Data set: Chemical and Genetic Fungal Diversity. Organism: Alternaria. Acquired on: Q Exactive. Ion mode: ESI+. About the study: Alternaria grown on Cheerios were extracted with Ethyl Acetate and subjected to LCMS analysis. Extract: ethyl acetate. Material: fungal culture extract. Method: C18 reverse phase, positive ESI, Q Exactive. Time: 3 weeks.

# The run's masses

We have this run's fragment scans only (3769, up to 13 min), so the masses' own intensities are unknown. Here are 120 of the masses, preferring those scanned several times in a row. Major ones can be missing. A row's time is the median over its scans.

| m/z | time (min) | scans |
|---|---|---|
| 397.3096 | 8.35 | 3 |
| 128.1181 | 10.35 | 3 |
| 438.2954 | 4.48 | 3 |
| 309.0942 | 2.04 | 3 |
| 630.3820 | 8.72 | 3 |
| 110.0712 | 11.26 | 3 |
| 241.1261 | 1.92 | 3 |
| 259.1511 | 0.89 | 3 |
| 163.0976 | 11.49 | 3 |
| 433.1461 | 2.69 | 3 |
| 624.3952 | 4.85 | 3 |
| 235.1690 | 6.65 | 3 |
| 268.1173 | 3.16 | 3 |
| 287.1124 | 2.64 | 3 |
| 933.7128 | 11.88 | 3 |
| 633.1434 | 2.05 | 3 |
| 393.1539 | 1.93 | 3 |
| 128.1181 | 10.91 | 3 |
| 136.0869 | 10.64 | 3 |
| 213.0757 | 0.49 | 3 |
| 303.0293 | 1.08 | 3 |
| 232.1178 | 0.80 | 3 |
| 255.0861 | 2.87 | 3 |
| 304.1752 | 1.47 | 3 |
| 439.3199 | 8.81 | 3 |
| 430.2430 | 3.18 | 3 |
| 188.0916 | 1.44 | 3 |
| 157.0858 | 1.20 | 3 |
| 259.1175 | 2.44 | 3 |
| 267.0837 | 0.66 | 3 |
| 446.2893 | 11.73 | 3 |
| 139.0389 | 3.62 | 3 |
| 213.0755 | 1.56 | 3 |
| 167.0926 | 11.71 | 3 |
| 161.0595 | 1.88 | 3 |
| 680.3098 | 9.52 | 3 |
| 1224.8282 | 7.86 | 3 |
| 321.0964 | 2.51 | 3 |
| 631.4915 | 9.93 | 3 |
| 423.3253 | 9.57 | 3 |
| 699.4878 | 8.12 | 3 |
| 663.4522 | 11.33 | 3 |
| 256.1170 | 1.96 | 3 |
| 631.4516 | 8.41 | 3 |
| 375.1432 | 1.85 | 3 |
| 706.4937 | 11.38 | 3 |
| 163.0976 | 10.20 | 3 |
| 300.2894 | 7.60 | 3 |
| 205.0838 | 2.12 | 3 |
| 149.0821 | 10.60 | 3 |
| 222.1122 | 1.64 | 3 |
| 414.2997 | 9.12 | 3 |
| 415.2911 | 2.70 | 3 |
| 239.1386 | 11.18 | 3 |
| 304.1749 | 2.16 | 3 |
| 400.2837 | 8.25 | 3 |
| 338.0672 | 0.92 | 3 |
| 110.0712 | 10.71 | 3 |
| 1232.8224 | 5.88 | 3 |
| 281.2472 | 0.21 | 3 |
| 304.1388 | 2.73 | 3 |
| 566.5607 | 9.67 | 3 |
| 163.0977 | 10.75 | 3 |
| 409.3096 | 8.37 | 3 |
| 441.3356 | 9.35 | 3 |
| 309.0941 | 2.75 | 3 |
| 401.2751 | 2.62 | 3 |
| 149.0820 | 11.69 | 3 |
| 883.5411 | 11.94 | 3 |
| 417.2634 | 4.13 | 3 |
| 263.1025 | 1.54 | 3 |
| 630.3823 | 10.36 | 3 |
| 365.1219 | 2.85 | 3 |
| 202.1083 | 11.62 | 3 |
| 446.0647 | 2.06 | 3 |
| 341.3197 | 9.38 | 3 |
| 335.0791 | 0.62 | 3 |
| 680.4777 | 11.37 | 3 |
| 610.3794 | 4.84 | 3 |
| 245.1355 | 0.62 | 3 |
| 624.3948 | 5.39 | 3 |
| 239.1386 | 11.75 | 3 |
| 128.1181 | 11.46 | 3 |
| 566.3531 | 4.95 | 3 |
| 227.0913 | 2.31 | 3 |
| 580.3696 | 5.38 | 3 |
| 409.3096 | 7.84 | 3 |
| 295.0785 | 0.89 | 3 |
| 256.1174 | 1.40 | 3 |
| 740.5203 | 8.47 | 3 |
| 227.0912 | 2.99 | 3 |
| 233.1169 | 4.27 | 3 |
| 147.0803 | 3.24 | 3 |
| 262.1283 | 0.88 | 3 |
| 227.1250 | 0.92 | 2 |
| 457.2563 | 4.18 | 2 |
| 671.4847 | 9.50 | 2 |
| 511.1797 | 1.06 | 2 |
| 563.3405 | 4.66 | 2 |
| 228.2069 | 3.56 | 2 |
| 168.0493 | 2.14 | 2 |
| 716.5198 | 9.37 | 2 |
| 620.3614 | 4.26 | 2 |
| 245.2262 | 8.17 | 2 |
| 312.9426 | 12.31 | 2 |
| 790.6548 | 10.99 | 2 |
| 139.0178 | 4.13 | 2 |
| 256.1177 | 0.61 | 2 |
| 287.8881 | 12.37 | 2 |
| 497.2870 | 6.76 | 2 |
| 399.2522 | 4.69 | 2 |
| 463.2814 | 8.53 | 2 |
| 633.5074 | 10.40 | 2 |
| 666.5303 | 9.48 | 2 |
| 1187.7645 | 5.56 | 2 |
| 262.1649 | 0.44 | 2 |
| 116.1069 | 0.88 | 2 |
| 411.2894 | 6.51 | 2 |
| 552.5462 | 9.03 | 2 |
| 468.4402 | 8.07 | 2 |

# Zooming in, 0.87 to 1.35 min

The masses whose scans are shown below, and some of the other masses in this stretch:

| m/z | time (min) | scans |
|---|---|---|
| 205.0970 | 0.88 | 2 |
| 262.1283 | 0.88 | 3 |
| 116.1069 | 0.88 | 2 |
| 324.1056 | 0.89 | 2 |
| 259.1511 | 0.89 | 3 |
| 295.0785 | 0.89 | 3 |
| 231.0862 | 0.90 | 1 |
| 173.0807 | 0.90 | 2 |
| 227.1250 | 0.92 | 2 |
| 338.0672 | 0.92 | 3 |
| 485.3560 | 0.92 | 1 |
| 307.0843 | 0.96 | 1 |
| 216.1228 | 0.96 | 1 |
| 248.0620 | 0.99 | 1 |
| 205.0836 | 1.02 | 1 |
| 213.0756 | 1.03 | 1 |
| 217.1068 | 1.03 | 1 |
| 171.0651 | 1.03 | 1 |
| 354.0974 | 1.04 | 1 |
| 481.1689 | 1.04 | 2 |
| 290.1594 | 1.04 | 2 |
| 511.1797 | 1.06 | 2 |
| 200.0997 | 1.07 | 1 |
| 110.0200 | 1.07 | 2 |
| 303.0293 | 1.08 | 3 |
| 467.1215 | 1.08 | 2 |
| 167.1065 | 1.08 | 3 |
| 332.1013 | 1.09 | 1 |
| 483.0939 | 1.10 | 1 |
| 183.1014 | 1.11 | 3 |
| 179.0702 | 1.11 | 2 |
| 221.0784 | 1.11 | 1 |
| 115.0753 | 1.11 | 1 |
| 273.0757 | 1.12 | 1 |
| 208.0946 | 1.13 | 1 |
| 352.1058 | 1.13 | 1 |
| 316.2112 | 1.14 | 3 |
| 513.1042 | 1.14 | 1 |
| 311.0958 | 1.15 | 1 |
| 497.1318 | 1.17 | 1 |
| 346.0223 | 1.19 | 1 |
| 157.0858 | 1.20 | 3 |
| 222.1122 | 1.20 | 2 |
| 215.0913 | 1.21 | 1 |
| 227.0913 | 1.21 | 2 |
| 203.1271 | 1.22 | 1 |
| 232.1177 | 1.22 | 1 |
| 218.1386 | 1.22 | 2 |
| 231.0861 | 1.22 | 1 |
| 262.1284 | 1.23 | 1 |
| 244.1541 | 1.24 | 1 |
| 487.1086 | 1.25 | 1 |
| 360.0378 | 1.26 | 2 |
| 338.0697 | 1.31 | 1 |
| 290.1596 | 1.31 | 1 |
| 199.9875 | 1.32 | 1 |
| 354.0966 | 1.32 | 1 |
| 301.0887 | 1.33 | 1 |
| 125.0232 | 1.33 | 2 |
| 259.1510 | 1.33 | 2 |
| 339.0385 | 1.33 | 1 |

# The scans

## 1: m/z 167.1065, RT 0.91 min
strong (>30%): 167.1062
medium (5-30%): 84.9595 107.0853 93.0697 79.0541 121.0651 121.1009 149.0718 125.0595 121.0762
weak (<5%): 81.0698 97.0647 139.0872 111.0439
Composition C10H15O2+; not identified further. Confidence 1.00.
Annotated peaks:
  167.1062: C10H15O2+ precursor
  125.0595: C7H9O2+ (C3H6 lost)
  121.0651: C8H9O+ (C2H6O lost)
  111.0439: C6H7O2+ (C4H8 lost)
  107.0853: C8H11+ (C2H4O2 lost)
  97.0647: C6H9O+ (C4H6O lost)
  93.0697: C7H9+ (C3H6O2 lost)
  81.0698: C6H9+ (C4H6O2 lost)
  79.0541: C6H7+ (C4H8O2 lost)

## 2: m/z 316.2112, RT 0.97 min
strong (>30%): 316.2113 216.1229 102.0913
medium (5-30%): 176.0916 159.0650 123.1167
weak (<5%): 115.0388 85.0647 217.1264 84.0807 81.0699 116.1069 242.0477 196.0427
[M+H]+ of C16H29NO5; best candidate, uncertain: COC(=O)CCC(=O)OCCN1C(C)(C)CC(O)CC1(C)C. Confidence 0.63.
Chance of each structure for C16H29NO5 [M+H]+:
  COC(=O)CCC(=O)OCCN1C(C)(C)CC(O)CC1(C)C: 63%
  C=C(CC(=O)OC)OOCCN1C(C)(C)CC(O)CC1(C)C: 6%
  COC(=O)CCC(=O)OCCN1C(C)(C)CCC(O)C1(C)C: 3%
  other: 28%
Annotated peaks:
  316.2113: C16H30NO5+ precursor
  216.1229: C10H18NO4+ (C6H12O lost)
  176.0916: C7H14NO4+ (C9H16O lost)
  159.0650: C7H11O4+ (C9H19NO lost)
  123.1167: C9H15+ (C7H15NO5 lost)
  116.1069: C6H14NO+
  115.0388: C5H7O3+
  102.0913: C5H12NO+
  85.0647: C5H9O+
  84.0807: C5H10N+
  81.0699: C6H9+

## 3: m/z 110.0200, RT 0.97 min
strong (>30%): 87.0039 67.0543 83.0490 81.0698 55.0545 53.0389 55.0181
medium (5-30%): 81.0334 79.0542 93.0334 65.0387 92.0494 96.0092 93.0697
Small ions: 65.0387 C5H5+, 55.0181 C3H3O+.

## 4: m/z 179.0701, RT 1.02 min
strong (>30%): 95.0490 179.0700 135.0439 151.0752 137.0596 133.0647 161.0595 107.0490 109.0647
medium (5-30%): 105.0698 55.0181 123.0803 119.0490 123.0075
Composition C10H11O3+; not identified further. Confidence 1.00.
Annotated peaks:
  179.0700: C10H11O3+ precursor
  161.0595: C10H9O2+ (H2O lost)
  151.0752: C9H11O2+ (CO lost)
  137.0596: C8H9O2+ (C2H2O lost)
  135.0439: C8H7O2+ (C2H4O lost)
  133.0647: C9H9O+ (CH2O2 lost)
  123.0803: C8H11O+ (C2O2 lost)
  119.0490: C8H7O+ (C2H4O2 lost)
  109.0647: C7H9O+ (C3H2O2 lost)
  107.0490: C7H7O+ (C3H4O2 lost)
  105.0698: C8H9+ (C2H2O3 lost)
  95.0490: C6H7O+ (C4H4O2 lost)
  55.0181: C3H3O+ (C7H8O2 lost)

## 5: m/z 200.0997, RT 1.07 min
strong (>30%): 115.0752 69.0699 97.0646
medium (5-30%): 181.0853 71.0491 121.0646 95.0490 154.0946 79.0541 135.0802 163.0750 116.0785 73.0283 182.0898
Ion C10H15O4+, likely [M+H]+ of C10H14O4; structure open. The selected precursor is its M+1 isotope peak. Confidence 0.89.

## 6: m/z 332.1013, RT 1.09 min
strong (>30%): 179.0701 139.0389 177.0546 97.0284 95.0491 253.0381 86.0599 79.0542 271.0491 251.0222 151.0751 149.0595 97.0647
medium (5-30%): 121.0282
Small ions: 139.0389 C7H7O3+, 97.0647 C6H9O+, 97.0284 C5H5O2+, 95.0491 C6H7O+, 86.0599 C4H8NO+, 79.0542 C6H7+. Tentative formulas, best first: C10H24NO7P2+ 0.39.

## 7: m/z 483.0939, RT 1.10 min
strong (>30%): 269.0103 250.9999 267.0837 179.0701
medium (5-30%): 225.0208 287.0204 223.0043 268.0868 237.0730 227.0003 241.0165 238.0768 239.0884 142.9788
Reads as metal adduct ion. Confidence 0.54.

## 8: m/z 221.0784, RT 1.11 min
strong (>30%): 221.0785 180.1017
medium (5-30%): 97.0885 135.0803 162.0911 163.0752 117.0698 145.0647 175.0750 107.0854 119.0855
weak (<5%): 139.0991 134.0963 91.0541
Small ions: 135.0803 C9H11O+, 119.0855 C9H11+, 107.0854 C8H11+, 91.0541 C7H7+.

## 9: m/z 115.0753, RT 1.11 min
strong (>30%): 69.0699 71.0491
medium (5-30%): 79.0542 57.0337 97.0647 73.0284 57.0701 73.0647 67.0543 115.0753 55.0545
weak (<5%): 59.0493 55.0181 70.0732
Composition C6H11O2+; not identified further. Confidence 1.00. Likely class: Lactones.
Annotated peaks:
  115.0753: C6H11O2+ precursor
  97.0647: C6H9O+ (H2O lost)
  79.0542: C6H7+ (2 H2O lost)
  73.0647: C4H9O+ (C2H2O lost)
  73.0284: C3H5O2+ (C3H6 lost)
  71.0491: C4H7O+ (C2H4O lost)
  69.0699: C5H9+ (CH2O2 lost)
  67.0543: C5H7+ (CH4O2 lost)
  59.0493: C3H7O+ (C3H4O lost)
  57.0701: C4H9+ (C2H2O2 lost)
  57.0337: C3H5O+ (C3H6O lost)
  55.0545: C4H7+ (C2H4O2 lost)
  55.0181: C3H3O+ (C3H8O lost)

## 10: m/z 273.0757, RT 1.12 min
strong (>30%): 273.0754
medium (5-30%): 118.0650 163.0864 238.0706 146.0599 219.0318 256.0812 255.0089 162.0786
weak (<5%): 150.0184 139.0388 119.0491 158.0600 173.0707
Reads as calcium adduct ion (CaC9H17N2O5+). Confidence 0.50.

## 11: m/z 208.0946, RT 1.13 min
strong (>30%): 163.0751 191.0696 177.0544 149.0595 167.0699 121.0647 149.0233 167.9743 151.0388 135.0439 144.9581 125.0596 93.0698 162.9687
Best ion formula, uncertain: C9H15NNaO3+. Another ion of the same compound would help confirm this.

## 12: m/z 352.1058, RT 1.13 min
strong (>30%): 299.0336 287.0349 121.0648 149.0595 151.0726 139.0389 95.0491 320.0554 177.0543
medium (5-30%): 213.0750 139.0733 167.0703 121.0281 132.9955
Reads as calcium adduct ion (CaC15H22NO6+). Confidence 0.52.

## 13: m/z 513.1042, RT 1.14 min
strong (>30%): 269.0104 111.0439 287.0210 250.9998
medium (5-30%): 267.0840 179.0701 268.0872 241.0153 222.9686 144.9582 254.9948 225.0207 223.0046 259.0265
Small ions: 111.0439 C6H7O2+.

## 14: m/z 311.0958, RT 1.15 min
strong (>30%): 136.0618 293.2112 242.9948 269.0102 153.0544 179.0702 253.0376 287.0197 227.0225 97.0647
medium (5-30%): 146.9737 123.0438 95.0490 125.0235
Small ions: 153.0544 C8H9O3+, 136.0618 C5H6N5+, 125.0235 C6H5O3+, 123.0438 C7H7O2+, 97.0647 C6H9O+, 95.0490 C6H7O+. Possible markers: 136.0618 (protonated adenine).

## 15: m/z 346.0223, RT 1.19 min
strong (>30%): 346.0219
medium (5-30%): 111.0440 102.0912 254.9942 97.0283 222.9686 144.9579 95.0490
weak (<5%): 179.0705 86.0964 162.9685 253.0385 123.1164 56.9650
Small ions: 123.1164 C9H15+, 111.0440 C6H7O2+, 102.0912 C5H12NO+, 97.0283 C5H5O2+, 95.0490 C6H7O+, 86.0964 C5H12N+. Possible markers: 86.0964 (leucine or isoleucine immonium).

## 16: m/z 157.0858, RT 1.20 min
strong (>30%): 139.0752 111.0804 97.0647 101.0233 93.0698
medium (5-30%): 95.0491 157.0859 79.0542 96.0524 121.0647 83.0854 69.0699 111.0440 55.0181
Ion C8H13O3+, likely [M+H]+ of C8H12O3; structure open. Confidence 0.87.
Annotated peaks:
  157.0859: C8H13O3+ precursor
  139.0752: C8H11O2+ (H2O lost)
  121.0647: C8H9O+ (2 H2O lost)
  111.0804: C7H11O+ (CH2O2 lost)
  111.0440: C6H7O2+ (C2H6O lost)
  101.0233: C4H5O3+ (C4H8 lost)
  97.0647: C6H9O+ (C2H4O2 lost)
  95.0491: C6H7O+ (C2H6O2 lost)
  93.0698: C7H9+ (CH2O2 + H2O lost)
  83.0854: C6H11+ (C2H2O3 lost)
  79.0542: C6H7+ (C2H6O3 lost)
  69.0699: C5H9+ (C3H4O3 lost)
  55.0181: C3H3O+ (C5H10O2 lost)

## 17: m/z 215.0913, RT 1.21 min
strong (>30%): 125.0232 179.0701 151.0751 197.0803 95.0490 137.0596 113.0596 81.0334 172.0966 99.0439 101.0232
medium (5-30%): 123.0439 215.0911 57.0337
Ion C10H15O5+, likely [M+H]+ of C10H14O5; structure open. Confidence 0.91.
Annotated peaks:
  215.0911: C10H15O5+ precursor
  197.0803: C10H13O4+ (H2O lost)
  179.0701: C10H11O3+ (2 H2O lost)
  151.0751: C9H11O2+ (CH2O2 + H2O lost)
  137.0596: C8H9O2+ (C2H6O3 lost)
  125.0232: C6H5O3+ (C4H10O2 lost)
  123.0439: C7H7O2+ (C3H8O3 lost)
  113.0596: C6H9O2+ (C4H6O3 lost)
  101.0232: C4H5O3+ (C6H10O2 lost)
  99.0439: C5H7O2+ (C5H8O3 lost)
  95.0490: C6H7O+ (C4H8O4 lost)
  81.0334: C5H5O+ (C5H10O4 lost)
  57.0337: C3H5O+ (C7H10O4 lost)

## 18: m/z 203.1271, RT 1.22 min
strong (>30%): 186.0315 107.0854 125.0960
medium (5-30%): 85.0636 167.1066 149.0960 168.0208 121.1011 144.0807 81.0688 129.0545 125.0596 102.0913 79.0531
Composition C10H19O4+; not identified further. A better scan would help confirm this.

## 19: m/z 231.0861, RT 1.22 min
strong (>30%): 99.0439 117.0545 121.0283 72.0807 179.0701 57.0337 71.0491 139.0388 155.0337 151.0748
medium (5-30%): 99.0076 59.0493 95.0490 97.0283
Composition C10H15O6+; not identified further. Confidence 0.93.
Annotated peaks:
  155.0337: C7H7O4+ (C3H8O2 lost)
  151.0748: C9H11O2+ (CH4O4 lost)
  139.0388: C7H7O3+ (C3H8O3 lost)
  121.0283: C7H5O2+
  117.0545: C5H9O3+ (C5H6O3 lost)
  99.0439: C5H7O2+ (C5H8O4 lost)
  99.0076: C4H3O3+ (C6H12O3 lost)
  97.0283: C5H5O2+ (C5H10O4 lost)
  95.0490: C6H7O+ (C4H8O5 lost)
  71.0491: C4H7O+ (C6H8O5 lost)
  59.0493: C3H7O+ (C7H8O5 lost)
  57.0337: C3H5O+ (C7H10O5 lost)

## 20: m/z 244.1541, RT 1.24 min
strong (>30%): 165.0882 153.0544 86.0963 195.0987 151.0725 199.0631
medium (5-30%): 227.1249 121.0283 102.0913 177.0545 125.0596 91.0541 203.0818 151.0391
Composition C12H22NO4+; not identified further. A better scan would help confirm this. Some main peaks are unassigned, so the spectrum may be mixed.

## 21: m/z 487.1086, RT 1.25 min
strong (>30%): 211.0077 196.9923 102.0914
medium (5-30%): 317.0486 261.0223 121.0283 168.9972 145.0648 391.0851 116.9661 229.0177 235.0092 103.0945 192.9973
Small ions: 102.0914 C5H12NO+. Tentative formulas, best first: C21H19N4O10+ 0.14.

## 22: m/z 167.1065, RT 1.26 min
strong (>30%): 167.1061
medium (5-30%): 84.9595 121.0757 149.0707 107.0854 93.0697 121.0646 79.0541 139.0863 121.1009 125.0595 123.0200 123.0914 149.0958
Composition C10H15O2+; not identified further. Confidence 1.00.
Chance of each structure for C10H14O2 [M+H]+:
  Nepetalactone, CC1=COC(=O)C2C(C)CCC12: 7%
  Wine lactone, CC1=CC2OC(=O)C(C)C2CC1: 4%
  6-Pentyl-2H-pyran-2-one, CCCCCc1cccc(=O)o1: 4%
  other: 85%
Annotated peaks:
  167.1061: C10H15O2+ precursor
  149.0958: C10H13O+ (H2O lost)
  125.0595: C7H9O2+ (C3H6 lost)
  121.0646: C8H9O+ (C2H6O lost)
  107.0854: C8H11+ (C2H4O2 lost)
  93.0697: C7H9+ (C3H6O2 lost)
  79.0541: C6H7+ (C4H8O2 lost)

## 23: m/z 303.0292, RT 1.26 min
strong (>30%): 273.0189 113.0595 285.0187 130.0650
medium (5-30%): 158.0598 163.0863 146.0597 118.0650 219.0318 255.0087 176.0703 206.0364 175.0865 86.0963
Ion C12H13Cl2N2O3+, likely [M+H]+ of C12H12Cl2N2O3; structure open. Confidence 0.90.
Annotated peaks:
  285.0187: C12H11Cl2N2O2+ (H2O lost)
  273.0189: C11H11Cl2N2O2+ (CH2O lost)
  255.0087: C11H9Cl2N2O+ (CH4O2 lost)
  219.0318: C11H8ClN2O+
  206.0364: C11H9ClNO+ (CH4ClNO2 lost)
  176.0703: C10H10NO2+ (C2H3Cl2NO lost)
  175.0865: C10H11N2O+ (C2H2Cl2O2 lost)
  163.0863: C9H11N2O+ (C3H2Cl2O2 lost)
  158.0598: C10H8NO+ (C2H5Cl2NO2 lost)
  146.0597: C9H8NO+ (C3H5Cl2NO2 lost)
  130.0650: C9H8N+ (C3H5Cl2NO3 lost)
  118.0650: C8H8N+ (C4H5Cl2NO3 lost)
  113.0595: C6H9O2+ (C6H4Cl2N2O lost)

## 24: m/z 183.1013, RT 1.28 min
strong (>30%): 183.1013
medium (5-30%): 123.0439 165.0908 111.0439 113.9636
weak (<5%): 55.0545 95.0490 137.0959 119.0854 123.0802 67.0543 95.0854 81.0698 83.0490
Composition C10H15O3+; not identified further. Confidence 1.00.
Annotated peaks:
  183.1013: C10H15O3+ precursor
  165.0908: C10H13O2+ (H2O lost)
  137.0959: C9H13O+ (CH2O2 lost)
  123.0802: C8H11O+ (C2H4O2 lost)
  123.0439: C7H7O2+ (C3H8O lost)
  119.0854: C9H11+ (CH2O2 + H2O lost)
  111.0439: C6H7O2+ (C4H8O lost)
  95.0854: C7H11+ (C3H4O3 lost)
  95.0490: C6H7O+ (C4H8O2 lost)
  83.0490: C5H7O+ (C5H8O2 lost)
  81.0698: C6H9+ (C4H6O3 lost)
  67.0543: C5H7+ (C5H8O3 lost)
  55.0545: C4H7+ (C6H8O3 lost)

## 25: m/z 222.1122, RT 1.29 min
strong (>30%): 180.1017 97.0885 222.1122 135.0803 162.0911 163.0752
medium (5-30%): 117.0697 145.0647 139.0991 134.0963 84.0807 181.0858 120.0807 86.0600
Composition C12H16NO3+; not identified further. Confidence 1.00.
Annotated peaks:
  222.1122: C12H16NO3+ precursor
  181.0858: C10H13O3+ (C2H3N lost)
  180.1017: C10H14NO2+ (C2H2O lost)
  163.0752: C10H11O2+ (C2H5NO lost)
  162.0911: C10H12NO+ (C2H4O2 lost)
  145.0647: C10H9O+ (C2H7NO2 lost)
  135.0803: C9H11O+ (C3H5NO2 lost)
  134.0963: C9H12N+ (C3H4O3 lost)
  120.0807: C8H10N+ (C4H6O3 lost)
  117.0697: C9H9+ (C3H7NO3 lost)
  86.0600: C4H8NO+ (C8H8O2 lost)
  84.0807: C5H10N+ (C7H6O3 lost)

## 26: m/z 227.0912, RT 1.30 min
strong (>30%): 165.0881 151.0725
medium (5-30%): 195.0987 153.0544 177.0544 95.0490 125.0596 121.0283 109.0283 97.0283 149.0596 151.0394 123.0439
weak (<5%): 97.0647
Ion C11H15O5+, likely [M+H]+ of C11H14O5; structure open. Some main peaks are unassigned, so the spectrum may be mixed.

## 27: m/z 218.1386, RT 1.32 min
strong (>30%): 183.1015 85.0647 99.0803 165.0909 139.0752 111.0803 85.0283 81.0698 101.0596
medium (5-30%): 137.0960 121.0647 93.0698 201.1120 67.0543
Composition C10H20NO4+; not identified further. Confidence 1.00.
Annotated peaks:
  201.1120: C10H17O4+ (NH3 lost)
  183.1015: C10H15O3+ (H2O + NH3 lost)
  165.0909: C10H13O2+ (2 H2O + NH3 lost)
  139.0752: C8H11O2+
  137.0960: C9H13O+
  121.0647: C8H9O+
  111.0803: C7H11O+ (C3H9NO3 lost)
  101.0596: C5H9O2+ (C5H11NO2 lost)
  99.0803: C6H11O+ (C4H9NO3 lost)
  93.0698: C7H9+
  85.0647: C5H9O+ (C5H11NO3 lost)
  85.0283: C4H5O2+ (C6H15NO2 lost)
  81.0698: C6H9+ (C4H11NO4 lost)
  67.0543: C5H7+ (C5H13NO4 lost)

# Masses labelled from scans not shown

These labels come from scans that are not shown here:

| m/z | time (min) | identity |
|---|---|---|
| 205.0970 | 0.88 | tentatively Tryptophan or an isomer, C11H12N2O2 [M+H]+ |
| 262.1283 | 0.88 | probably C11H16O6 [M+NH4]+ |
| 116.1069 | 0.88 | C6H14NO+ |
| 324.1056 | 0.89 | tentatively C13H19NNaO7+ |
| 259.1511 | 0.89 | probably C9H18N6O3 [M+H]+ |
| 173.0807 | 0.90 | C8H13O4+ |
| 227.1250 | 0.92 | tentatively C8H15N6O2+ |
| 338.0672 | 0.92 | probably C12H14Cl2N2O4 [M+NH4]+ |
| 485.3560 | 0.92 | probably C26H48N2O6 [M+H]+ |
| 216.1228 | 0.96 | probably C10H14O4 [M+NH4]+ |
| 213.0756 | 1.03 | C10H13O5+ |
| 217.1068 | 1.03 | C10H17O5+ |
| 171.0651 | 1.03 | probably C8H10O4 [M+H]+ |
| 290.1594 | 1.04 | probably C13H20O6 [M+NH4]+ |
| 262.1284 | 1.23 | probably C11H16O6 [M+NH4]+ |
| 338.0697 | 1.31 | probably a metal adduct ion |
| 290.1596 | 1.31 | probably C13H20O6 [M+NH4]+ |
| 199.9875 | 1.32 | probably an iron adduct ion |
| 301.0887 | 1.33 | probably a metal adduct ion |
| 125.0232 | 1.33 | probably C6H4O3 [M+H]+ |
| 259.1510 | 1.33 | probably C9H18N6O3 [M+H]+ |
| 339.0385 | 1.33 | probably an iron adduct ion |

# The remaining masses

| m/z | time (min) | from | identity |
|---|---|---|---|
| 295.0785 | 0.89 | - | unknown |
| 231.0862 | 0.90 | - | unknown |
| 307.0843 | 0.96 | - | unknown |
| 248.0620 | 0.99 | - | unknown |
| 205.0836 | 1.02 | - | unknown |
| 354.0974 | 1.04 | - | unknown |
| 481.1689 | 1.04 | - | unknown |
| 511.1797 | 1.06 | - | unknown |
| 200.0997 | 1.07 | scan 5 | perhaps an isotope peak of C10H15O4+ |
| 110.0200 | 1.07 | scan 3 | unknown |
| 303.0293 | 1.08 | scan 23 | probably C12H12Cl2N2O3 [M+H]+ |
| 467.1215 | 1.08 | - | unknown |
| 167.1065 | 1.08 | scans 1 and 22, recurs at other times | C10H15O2+ (perhaps background, or a peak's tail) |
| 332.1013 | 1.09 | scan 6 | unknown |
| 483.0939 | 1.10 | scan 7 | probably a metal adduct ion |
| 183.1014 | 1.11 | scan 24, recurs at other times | C10H15O3+ (perhaps background, or a peak's tail) |
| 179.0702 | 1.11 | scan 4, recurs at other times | C10H11O3+ (perhaps background, or a peak's tail) |
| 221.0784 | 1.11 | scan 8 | unknown |
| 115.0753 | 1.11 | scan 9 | C6H11O2+ |
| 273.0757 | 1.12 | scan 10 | probably a calcium adduct ion |
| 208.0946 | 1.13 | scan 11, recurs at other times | tentatively C9H15NNaO3+ (perhaps background, or a peak's tail) |
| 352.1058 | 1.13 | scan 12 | probably a calcium adduct ion |
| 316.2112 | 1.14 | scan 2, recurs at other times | tentatively COC(=O)CCC(=O)OCCN1C(C)(C)CC(O)CC1(C)C, C16H29NO5 [M+H]+, usually a lab contaminant (perhaps background, or a peak's tail) |
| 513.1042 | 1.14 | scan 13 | unknown |
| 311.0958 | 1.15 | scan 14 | unknown |
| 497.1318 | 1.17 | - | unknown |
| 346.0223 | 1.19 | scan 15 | unknown |
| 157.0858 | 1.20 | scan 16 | probably C8H12O3 [M+H]+ |
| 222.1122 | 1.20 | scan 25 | C12H16NO3+ |
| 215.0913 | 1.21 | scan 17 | probably C10H14O5 [M+H]+ |
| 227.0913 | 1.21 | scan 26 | probably C11H14O5 [M+H]+ (the spectrum may be mixed) |
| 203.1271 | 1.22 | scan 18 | probably C10H19O4+ |
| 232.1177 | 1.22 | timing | probably [M+NH4]+ of the molecule that gives 215.0913 (C10H14O5) |
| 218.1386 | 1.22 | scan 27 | C10H20NO4+ |
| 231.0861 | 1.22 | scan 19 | C10H15O6+ |
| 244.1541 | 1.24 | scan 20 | probably C12H22NO4+ (the spectrum may be mixed) |
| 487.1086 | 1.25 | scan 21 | unknown |
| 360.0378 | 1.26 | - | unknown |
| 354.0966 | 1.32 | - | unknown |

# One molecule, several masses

- At 1.21 min, 2 masses probably come from one molecule, C10H14O5: 215.0913 [M+H]+ and 232.1177 [M+NH4]+.